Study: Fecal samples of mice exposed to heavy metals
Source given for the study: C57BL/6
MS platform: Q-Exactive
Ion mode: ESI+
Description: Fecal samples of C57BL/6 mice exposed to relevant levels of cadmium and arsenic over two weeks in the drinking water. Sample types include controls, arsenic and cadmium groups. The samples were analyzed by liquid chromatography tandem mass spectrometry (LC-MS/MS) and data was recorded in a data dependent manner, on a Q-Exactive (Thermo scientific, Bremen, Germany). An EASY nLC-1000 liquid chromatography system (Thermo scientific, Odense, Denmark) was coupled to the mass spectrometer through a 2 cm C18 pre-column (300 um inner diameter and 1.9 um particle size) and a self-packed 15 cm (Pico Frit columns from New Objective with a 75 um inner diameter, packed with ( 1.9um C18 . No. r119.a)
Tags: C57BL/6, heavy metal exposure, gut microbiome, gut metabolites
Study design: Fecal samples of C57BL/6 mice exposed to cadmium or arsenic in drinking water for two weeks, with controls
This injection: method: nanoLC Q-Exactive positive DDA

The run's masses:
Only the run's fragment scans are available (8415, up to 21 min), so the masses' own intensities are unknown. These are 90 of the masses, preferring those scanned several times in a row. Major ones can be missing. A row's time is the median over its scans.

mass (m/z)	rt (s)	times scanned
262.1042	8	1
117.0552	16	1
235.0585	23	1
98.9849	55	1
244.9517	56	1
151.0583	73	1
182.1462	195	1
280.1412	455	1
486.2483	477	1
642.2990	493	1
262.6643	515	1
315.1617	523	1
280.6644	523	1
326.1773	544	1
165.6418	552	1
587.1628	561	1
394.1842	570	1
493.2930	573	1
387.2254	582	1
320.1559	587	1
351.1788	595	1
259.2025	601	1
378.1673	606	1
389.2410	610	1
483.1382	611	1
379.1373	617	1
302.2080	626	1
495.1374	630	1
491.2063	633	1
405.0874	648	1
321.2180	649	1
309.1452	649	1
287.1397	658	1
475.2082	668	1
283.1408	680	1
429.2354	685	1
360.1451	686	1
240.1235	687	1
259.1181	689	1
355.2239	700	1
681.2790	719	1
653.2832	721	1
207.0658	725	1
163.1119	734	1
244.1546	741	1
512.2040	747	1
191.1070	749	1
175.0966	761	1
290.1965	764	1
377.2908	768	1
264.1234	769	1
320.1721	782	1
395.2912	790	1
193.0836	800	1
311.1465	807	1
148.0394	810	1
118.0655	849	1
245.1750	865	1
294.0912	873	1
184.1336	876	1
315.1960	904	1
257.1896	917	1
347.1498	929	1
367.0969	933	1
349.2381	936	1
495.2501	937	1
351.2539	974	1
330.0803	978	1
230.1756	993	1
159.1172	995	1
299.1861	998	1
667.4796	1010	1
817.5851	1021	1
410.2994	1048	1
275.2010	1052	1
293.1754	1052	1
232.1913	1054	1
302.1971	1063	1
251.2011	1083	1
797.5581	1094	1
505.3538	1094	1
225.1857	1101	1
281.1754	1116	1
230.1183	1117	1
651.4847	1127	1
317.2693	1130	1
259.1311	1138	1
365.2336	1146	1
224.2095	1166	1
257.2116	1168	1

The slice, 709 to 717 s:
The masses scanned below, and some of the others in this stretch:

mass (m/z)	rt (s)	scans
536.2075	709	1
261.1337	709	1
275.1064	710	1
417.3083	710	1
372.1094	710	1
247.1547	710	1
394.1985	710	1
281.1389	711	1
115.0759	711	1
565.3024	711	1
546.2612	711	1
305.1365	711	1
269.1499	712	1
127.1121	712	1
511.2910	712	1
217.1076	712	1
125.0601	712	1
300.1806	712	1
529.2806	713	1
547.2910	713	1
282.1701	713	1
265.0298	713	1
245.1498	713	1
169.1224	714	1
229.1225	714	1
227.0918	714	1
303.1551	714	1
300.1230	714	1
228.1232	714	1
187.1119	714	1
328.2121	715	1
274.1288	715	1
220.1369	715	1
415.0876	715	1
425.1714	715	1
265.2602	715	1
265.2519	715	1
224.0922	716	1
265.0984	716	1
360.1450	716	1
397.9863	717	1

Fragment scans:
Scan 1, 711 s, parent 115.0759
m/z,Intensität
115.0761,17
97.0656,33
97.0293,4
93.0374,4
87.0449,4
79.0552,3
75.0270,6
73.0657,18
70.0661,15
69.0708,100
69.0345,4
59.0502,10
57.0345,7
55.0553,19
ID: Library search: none. No confident formula. Neutral losses: H2O to 97.0656, C2H2O to 73.0657, CH2O2 to 69.0708, C2H4O2 to 55.0553. Low-mass fragments fit 97.0656 C6H9O+, 73.0657 C4H9O+, 70.0661 C4H8N+, 69.0708 C5H9+. Often a marker: 70.0661 (proline immonium); isomers are possible.

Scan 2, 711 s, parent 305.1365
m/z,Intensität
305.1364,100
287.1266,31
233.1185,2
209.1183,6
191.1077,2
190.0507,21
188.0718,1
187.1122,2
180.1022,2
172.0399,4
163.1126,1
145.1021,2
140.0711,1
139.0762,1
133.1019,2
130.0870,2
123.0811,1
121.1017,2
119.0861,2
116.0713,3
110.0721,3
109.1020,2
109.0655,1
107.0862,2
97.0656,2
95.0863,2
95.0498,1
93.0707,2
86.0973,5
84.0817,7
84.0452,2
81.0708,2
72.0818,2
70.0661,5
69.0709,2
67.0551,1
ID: C13H17N6O3+ fits the precursor's mass; [M+H]+ of C13H16N6O3. Structure not assigned.
Peak formulas, by exact mass: 67.0551: C5H7+ | 69.0709: C5H9+ | 70.0661: C4H8N+ | 72.0818: C4H10N+ | 81.0708: C6H9+ | 84.0452: C4H6NO+ | 84.0817: C5H10N+ | 86.0973: C5H12N+ | 93.0707: C7H9+ | 95.0498: C6H7O+ | 95.0863: C7H11+ | 97.0656: C6H9O+ | 107.0862: C8H11+ | 109.0655: C7H9O+ | 109.1020: C8H13+ | 110.0721: C5H8N3+ | 116.0713: C5H10NO2+ | 119.0861: C9H11+ | 121.1017: C9H13+ | 123.0811: C8H11O+ | 130.0870: C6H12NO2+ | 139.0762: C8H11O2+ | 140.0711: C7H10NO2+ | 172.0399: C10H6NO2+ | 180.1022: C10H14NO2+ | 190.0507: C10H8NO3+ | 287.1266: C13H15N6O2+ (loss of H2O) | 305.1364: C13H17N6O3+ precursor

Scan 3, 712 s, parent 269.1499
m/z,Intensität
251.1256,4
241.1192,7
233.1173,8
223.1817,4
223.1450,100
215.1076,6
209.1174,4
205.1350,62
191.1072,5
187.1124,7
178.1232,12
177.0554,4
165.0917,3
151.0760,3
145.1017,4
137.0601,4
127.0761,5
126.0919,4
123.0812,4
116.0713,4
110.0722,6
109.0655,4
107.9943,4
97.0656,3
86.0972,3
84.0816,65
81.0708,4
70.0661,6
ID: Composition C13H21N2O4+; not identified further. (p = 0.99). Likely class: Carboxylic acids and derivatives.
Peak formulas, by exact mass: 70.0661: C4H8N+ | 84.0816: C5H10N+ | 109.0655: C7H9O+ | 126.0919: C7H12NO+ | 127.0761: C7H11O2+ | 145.1017: C11H13+ | 177.0554: C10H9O3+ | 178.1232: C11H16NO+ (loss of C2H5NO3) | 191.1072: C12H15O2+ (loss of CH6N2O2) | 205.1350: C12H17N2O+ (loss of CH2O2 + H2O) | 223.1450: C12H19N2O2+ (loss of CH2O2) | 241.1192: C11H17N2O4+ (loss of C2H4)

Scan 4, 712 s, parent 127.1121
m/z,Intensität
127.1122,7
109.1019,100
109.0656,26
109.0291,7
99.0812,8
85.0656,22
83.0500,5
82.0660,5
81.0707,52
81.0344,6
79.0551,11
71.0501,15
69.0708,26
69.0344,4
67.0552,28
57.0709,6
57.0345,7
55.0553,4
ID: Composition C8H15O+; not identified further. (p = 1.00).
Peak formulas, by exact mass: 55.0553: C4H7+ (loss of C4H8O) | 57.0345: C3H5O+ (loss of C5H10) | 57.0709: C4H9+ (loss of C4H6O) | 67.0552: C5H7+ (loss of C3H8O) | 69.0344: C4H5O+ (loss of C4H10) | 69.0708: C5H9+ (loss of C3H6O) | 71.0501: C4H7O+ (loss of C4H8) | 79.0551: C6H7+ | 81.0707: C6H9+ (loss of C2H6O) | 83.0500: C5H7O+ (loss of C3H8) | 85.0656: C5H9O+ (loss of C3H6) | 99.0812: C6H11O+ (loss of C2H4) | 109.1019: C8H13+ (loss of H2O) | 127.1122: C8H15O+ precursor

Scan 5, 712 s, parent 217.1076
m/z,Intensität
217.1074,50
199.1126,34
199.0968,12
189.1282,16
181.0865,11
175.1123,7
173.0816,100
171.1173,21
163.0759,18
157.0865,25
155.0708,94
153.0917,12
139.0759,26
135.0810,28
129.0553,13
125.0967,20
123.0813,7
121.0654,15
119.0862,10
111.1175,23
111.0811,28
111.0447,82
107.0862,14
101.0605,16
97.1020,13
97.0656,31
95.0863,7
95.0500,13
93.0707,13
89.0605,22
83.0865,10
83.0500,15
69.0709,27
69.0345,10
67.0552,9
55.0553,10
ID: Best ion formula, uncertain: C10H17O5+. (p = 0.83).
Peak formulas, by exact mass: 55.0553: C4H7+ | 67.0552: C5H7+ | 69.0345: C4H5O+ | 69.0709: C5H9+ | 83.0500: C5H7O+ | 83.0865: C6H11+ | 89.0605: C4H9O2+ | 93.0707: C7H9+ | 95.0500: C6H7O+ | 95.0863: C7H11+ | 97.0656: C6H9O+ | 97.1020: C7H13+ | 101.0605: C5H9O2+ | 107.0862: C8H11+ | 111.0447: C6H7O2+ | 111.0811: C7H11O+ | 111.1175: C8H15+ | 119.0862: C9H11+ | 121.0654: C8H9O+ | 123.0813: C8H11O+ (loss of C2H6O4) | 125.0967: C8H13O+ (loss of C2H4O4) | 129.0553: C6H9O3+ (loss of C4H8O2) | 135.0810: C9H11O+ | 139.0759: C8H11O2+ (loss of C2H6O3) | 153.0917: C9H13O2+ (loss of CH2O2 + H2O) | 155.0708: C8H11O3+ (loss of C2H6O2) | 157.0865: C8H13O3+ (loss of C2H4O2) | 163.0759: C10H11O2+ (loss of 3 H2O) | 173.0816: C8H13O4+ (loss of C2H4O) | 181.0865: C10H13O3+ (loss of 2 H2O) | 199.0968: C10H15O4+ (loss of H2O) | 217.1074: C10H17O5+ precursor

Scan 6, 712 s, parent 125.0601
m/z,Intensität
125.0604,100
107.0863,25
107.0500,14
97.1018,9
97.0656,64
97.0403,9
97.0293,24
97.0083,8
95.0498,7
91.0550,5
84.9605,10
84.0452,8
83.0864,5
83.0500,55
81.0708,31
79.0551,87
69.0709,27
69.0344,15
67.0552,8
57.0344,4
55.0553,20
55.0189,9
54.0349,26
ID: Composition C7H9O2+; not identified further. (p = 1.00).
Peak formulas, by exact mass: 55.0189: C3H3O+ (loss of C4H6O) | 55.0553: C4H7+ (loss of C3H2O2) | 57.0344: C3H5O+ (loss of C4H4O) | 67.0552: C5H7+ (loss of C2H2O2) | 69.0344: C4H5O+ (loss of C3H4O) | 69.0709: C5H9+ (loss of C2O2) | 79.0551: C6H7+ (loss of CH2O2) | 81.0708: C6H9+ (loss of CO2) | 83.0500: C5H7O+ (loss of C2H2O) | 95.0498: C6H7O+ (loss of CH2O) | 97.0293: C5H5O2+ (loss of C2H4) | 97.0656: C6H9O+ (loss of CO) | 107.0500: C7H7O+ (loss of H2O) | 125.0604: C7H9O2+ precursor

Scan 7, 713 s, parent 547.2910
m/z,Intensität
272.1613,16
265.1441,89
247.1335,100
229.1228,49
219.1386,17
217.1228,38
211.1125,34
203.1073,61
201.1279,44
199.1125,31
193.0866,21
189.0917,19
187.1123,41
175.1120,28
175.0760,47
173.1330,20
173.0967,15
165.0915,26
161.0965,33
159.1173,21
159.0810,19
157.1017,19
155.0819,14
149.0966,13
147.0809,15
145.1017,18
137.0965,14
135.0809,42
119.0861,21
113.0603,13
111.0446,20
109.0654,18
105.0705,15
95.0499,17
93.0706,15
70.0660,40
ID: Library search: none. No confident formula. Low-mass fragments fit 173.1330 C13H17+, 159.1173 C12H15+, 157.1017 C12H13+, 145.1017 C11H13+, 137.0965 C9H13O+, 135.0809 C9H11O+, 119.0861 C9H11+, 113.0603 C6H9O2+, 111.0446 C6H7O2+, 109.0654 C7H9O+, 105.0705 C8H9+, 95.0499 C6H7O+, 93.0706 C7H9+, 70.0660 C4H8N+. Often a marker: 70.0660 (proline immonium); isomers are possible.

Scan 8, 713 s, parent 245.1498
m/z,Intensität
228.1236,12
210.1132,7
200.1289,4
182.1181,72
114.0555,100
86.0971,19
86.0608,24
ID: Likely formula C11H20N2O4 ([M+H]+, ion C11H21N2O4+). (p = 0.95). Likely class: Carboxylic acids and derivatives.
Structure candidates for C11H20N2O4 [M+H]+, most likely first: CC(C)CC(NC(=O)CCCC(N)=O)C(=O)O (in silico), p=11% | CCC(C)C(NC(=O)CCCC(N)=O)C(=O)O (in silico), p=7% | not listed, p=82%
Peak formulas, by exact mass: 86.0608: C4H8NO+ | 86.0971: C5H12N+ | 114.0555: C5H8NO2+ | 182.1181: C10H16NO2+ (loss of CH5NO2) | 200.1289: C10H18NO3+ (loss of CH3NO) | 210.1132: C11H16NO3+ (loss of H2O + NH3) | 228.1236: C11H18NO4+ (loss of NH3)

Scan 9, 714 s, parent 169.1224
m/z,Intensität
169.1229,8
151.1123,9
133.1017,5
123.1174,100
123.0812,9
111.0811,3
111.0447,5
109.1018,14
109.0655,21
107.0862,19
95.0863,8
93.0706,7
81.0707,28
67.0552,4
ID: Composition C10H17O2+; not identified further. (p = 1.00).
Peak formulas, by exact mass: 67.0552: C5H7+ | 81.0707: C6H9+ (loss of C4H8O2) | 93.0706: C7H9+ (loss of C3H8O2) | 95.0863: C7H11+ (loss of C3H6O2) | 107.0862: C8H11+ (loss of C2H6O2) | 109.0655: C7H9O+ (loss of C3H8O) | 109.1018: C8H13+ (loss of C2H4O2) | 111.0447: C6H7O2+ (loss of C4H10) | 123.0812: C8H11O+ (loss of C2H6O) | 123.1174: C9H15+ (loss of CH2O2) | 133.1017: C10H13+ (loss of 2 H2O) | 151.1123: C10H15O+ (loss of H2O) | 169.1229: C10H17O2+ precursor

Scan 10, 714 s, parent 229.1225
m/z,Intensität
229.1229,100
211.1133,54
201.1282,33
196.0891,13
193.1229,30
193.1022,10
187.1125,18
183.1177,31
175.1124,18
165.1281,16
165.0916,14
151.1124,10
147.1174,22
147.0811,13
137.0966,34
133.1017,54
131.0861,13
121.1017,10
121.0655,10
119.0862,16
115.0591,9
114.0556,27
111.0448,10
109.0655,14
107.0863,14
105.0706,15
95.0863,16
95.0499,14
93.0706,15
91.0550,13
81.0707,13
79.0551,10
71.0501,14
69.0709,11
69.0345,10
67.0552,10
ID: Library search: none. No confident formula. Neutral losses: H2O to 211.1133, CO to 201.1282, C2H2O to 187.1125, CH2O2 to 183.1177. Low-mass fragments fit 165.1281 C11H17O+, 151.1124 C10H15O+, 147.1174 C11H15+, 137.0966 C9H13O+, 133.1017 C10H13+, 131.0861 C10H11+, 121.1017 C9H13+, 121.0655 C8H9O+, 119.0862 C9H11+, 111.0448 C6H7O2+, 109.0655 C7H9O+, 107.0863 C8H11+, 105.0706 C8H9+, 95.0863 C7H11+, 95.0499 C6H7O+, 93.0706 C7H9+, 91.0550 C7H7+, 81.0707 C6H9+, 79.0551 C6H7+, 71.0501 C4H7O+, 69.0709 C5H9+, 69.0345 C4H5O+, 67.0552 C5H7+. Often a marker: 91.0550 (benzyl or tropylium); isomers are possible.

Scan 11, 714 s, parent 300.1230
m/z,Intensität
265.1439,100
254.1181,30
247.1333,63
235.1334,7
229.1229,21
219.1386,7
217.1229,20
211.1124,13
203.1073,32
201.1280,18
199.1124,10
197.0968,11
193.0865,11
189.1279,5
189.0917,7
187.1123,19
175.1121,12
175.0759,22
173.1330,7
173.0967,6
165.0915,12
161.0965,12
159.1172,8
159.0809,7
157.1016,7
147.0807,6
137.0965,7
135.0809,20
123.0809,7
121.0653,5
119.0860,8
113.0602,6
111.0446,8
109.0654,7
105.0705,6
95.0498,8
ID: Probably not a sample metabolite as such: calcium adduct ion, CaC11H22N3O4+. (p = 0.56)

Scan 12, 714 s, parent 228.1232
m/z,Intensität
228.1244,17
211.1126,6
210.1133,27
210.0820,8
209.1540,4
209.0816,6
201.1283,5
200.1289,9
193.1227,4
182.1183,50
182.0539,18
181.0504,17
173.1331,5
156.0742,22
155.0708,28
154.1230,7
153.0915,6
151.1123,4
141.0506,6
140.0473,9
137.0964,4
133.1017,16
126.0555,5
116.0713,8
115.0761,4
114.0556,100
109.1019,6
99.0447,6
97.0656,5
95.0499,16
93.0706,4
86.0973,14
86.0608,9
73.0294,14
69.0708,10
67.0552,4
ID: Elutes with scan 8, and the two masses fit one molecule, C11H20N2O4, as [M+H]+ there and [M+H-NH3]+ here. The ion is then C11H18NO4+.
Peak formulas, by exact mass: 67.0552: C5H7+ | 69.0708: C5H9+ | 73.0294: C3H5O2+ | 86.0608: C4H8NO+ | 86.0973: C5H12N+ | 93.0706: C7H9+ | 95.0499: C6H7O+ | 97.0656: C6H9O+ | 99.0447: C5H7O2+ | 109.1019: C8H13+ | 114.0556: C5H8NO2+ | 115.0761: C6H11O2+ | 116.0713: C5H10NO2+ | 126.0555: C6H8NO2+ | 133.1017: C10H13+ (loss of CH5NO4) | 137.0964: C9H13O+ (loss of C2H5NO3) | 151.1123: C10H15O+ (loss of CH3NO3) | 153.0915: C9H13O2+ (loss of C2H5NO2) | 154.1230: C9H16NO+ (loss of C2H2O3) | 155.0708: C8H11O3+ (loss of C3H7NO) | 182.1183: C10H16NO2+ (loss of CH2O2) | 200.1289: C10H18NO3+ (loss of CO) | 210.1133: C11H16NO3+ (loss of H2O) | 228.1244: C11H18NO4+ precursor

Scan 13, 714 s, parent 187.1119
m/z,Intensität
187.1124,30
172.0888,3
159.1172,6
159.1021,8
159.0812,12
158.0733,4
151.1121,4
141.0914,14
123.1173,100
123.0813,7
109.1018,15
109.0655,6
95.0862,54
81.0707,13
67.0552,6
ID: Best ion formula, uncertain: C13H15O+.

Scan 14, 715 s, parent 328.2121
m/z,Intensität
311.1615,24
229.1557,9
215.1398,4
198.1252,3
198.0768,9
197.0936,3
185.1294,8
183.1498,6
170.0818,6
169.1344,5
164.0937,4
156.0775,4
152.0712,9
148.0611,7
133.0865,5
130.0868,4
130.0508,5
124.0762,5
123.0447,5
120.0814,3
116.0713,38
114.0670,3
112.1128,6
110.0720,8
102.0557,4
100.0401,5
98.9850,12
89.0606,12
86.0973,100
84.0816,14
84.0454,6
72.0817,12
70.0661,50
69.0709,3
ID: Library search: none. Tentative formulas, best first: C17H30NO5+, score 0.59. Assuming C17H30NO5+: fragments: 198.0768 C9H12NO4+, 170.0818 C8H12NO3+, 152.0712 C8H10NO2+, 148.0611 C5H10NO4+, 130.0868 C6H12NO2+, 130.0508 C5H8NO3+, 124.0762 C7H10NO+, 123.0447 C7H7O2+, 116.0713 C5H10NO2+, 112.1128 C7H14N+, 100.0401 C4H6NO2+, 86.0973 C5H12N+, 84.0816 C5H10N+, 84.0454 C4H6NO+, 72.0817 C4H10N+, 70.0661 C4H8N+.

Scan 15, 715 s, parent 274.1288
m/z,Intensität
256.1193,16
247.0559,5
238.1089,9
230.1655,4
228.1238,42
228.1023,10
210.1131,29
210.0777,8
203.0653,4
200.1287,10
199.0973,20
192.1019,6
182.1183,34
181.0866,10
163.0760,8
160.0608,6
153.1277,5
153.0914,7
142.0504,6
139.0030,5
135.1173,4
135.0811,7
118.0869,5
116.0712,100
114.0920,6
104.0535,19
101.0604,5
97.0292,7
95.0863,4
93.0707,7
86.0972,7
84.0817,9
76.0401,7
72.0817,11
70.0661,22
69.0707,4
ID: Likely formula C12H19NO6 ([M+H]+, ion C12H20NO6+). (p = 0.97). Likely class: Carboxylic acids and derivatives.
Peak formulas, by exact mass: 69.0707: C5H9+ | 70.0661: C4H8N+ | 72.0817: C4H10N+ | 76.0401: C2H6NO2+ | 84.0817: C5H10N+ | 86.0972: C5H12N+ | 93.0707: C7H9+ | 95.0863: C7H11+ | 97.0292: C5H5O2+ | 101.0604: C5H9O2+ | 114.0920: C6H12NO+ | 116.0712: C5H10NO2+ | 118.0869: C5H12NO2+ | 135.0811: C9H11O+ | 135.1173: C10H15+ | 142.0504: C6H8NO3+ | 153.0914: C9H13O2+ | 153.1277: C10H17O+ | 160.0608: C6H10NO4+ | 163.0760: C10H11O2+ | 181.0866: C10H13O3+ (loss of C2H7NO3) | 182.1183: C10H16NO2+ (loss of C2H4O4) | 199.0973: C10H15O4+ (loss of C2H5NO2) | 200.1287: C10H18NO3+ (loss of C2H2O3) | 210.0777: C10H12NO4+ | 210.1131: C11H16NO3+ (loss of CH2O2 + H2O) | 228.1238: C11H18NO4+ (loss of CH2O2) | 238.1089: C12H16NO4+ (loss of 2 H2O) | 256.1193: C12H18NO5+ (loss of H2O)

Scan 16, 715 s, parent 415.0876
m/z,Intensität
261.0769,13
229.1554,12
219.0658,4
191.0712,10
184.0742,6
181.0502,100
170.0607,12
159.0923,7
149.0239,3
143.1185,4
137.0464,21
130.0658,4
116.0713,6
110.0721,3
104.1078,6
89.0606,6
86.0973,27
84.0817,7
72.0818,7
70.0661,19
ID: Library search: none. Tentative formulas, best first: C11H20N4O11P+, score 0.20. Low-mass fragments fit 159.0923 C10H11N2+, 137.0464 C5H5N4O+, 116.0713 C5H10NO2+, 104.1078 C5H14NO+, 89.0606 C4H9O2+, 86.0973 C5H12N+, 84.0817 C5H10N+, 72.0818 C4H10N+, 70.0661 C4H8N+. Often a marker: 70.0661 (proline immonium); isomers are possible.

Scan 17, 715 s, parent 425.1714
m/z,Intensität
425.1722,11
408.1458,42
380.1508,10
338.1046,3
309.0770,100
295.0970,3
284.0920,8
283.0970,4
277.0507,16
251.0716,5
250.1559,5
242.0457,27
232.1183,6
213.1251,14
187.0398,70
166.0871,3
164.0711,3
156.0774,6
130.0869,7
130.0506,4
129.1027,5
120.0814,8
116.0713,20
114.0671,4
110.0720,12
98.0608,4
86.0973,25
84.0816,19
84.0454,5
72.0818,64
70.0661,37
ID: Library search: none. Tentative formulas, best first: C23H25N2O6+, score 0.56; C15H29N4O8S+, score 0.42. Assuming C23H25N2O6+: assigned ions: 408.1458 C23H22NO6+, 380.1508 C22H22NO5+, 309.0770 C18H13O5+, 283.0970 C17H15O4+, 277.0507 C17H9O4+, 251.0716 C16H11O3+, 242.0457 C13H8NO4+, 232.1183 C10H18NO5+, 213.1251 C10H17N2O3+, 187.0398 C11H7O3+, 130.0869 C6H12NO2+, 129.1027 C6H13N2O+, 120.0814 C8H10N+, 116.0713 C5H10NO2+, 86.0973 C5H12N+, 84.0816 C5H10N+, 84.0454 C4H6NO+, 72.0818 C4H10N+, 70.0661 C4H8N+. Neutral losses: NH3 to 408.1458.

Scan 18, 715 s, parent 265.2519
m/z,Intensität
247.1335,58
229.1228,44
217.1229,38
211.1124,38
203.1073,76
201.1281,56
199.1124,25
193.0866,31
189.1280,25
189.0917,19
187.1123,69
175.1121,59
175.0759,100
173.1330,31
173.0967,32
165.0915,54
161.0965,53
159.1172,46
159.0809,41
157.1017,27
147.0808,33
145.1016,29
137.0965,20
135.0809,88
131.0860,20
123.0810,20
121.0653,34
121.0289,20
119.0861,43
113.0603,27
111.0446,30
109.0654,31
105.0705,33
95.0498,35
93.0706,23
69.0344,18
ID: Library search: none. No confident formula. Low-mass fragments fit 123.0810 C8H11O+, 109.0654 C7H9O+, 95.0498 C6H7O+, 93.0706 C7H9+, 69.0344 C4H5O+.

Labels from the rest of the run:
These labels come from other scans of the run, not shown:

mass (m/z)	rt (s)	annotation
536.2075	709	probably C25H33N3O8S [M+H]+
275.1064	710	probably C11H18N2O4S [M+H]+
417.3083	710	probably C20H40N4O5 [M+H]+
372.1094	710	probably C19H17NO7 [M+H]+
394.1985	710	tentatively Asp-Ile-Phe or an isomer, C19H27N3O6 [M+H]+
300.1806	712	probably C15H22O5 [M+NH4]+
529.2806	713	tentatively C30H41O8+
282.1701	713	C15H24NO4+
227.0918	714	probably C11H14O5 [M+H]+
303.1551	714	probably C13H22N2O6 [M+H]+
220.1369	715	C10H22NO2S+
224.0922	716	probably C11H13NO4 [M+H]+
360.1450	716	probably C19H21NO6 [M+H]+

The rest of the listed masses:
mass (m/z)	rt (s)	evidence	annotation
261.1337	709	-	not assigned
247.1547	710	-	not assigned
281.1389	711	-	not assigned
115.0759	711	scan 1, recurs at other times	not assigned (perhaps background, or a peak's tail)
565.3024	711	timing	probably [2M+H]+ of the molecule that gives 300.1806 (C15H22O5)
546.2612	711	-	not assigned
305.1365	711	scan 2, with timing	probably C13H16N6O3 [M+H]+, though it may just be [M+Na]+ of the molecule that gives 300.1806 (C15H22O5)
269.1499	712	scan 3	C13H21N2O4+
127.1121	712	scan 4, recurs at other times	C8H15O+ (perhaps background, or a peak's tail)
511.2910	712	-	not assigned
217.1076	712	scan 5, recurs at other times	tentatively C10H17O5+ (perhaps background, or a peak's tail)
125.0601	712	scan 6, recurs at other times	C7H9O2+ (perhaps background, or a peak's tail)
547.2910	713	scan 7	not assigned
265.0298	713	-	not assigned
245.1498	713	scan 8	probably C11H20N2O4 [M+H]+
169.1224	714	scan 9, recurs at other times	C10H17O2+ (perhaps background, or a peak's tail)
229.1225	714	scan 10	not assigned
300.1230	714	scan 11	probably a calcium adduct ion
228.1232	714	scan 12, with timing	probably [M+H-NH3]+ of the molecule that gives 245.1498 (C11H20N2O4)
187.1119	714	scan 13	tentatively C13H15O+
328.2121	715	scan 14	not assigned
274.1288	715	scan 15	probably C12H19NO6 [M+H]+
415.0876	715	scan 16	not assigned
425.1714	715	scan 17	not assigned
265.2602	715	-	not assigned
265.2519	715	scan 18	not assigned
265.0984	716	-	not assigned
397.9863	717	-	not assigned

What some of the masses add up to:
- At 712 s, 2 masses probably come from one molecule, C15H22O5: 300.1806 [M+NH4]+ and 565.3024 [2M+H]+.
- At 713 s, 2 masses probably come from one molecule, C11H20N2O4: 245.1498 [M+H]+ and 228.1232 [M+H-NH3]+.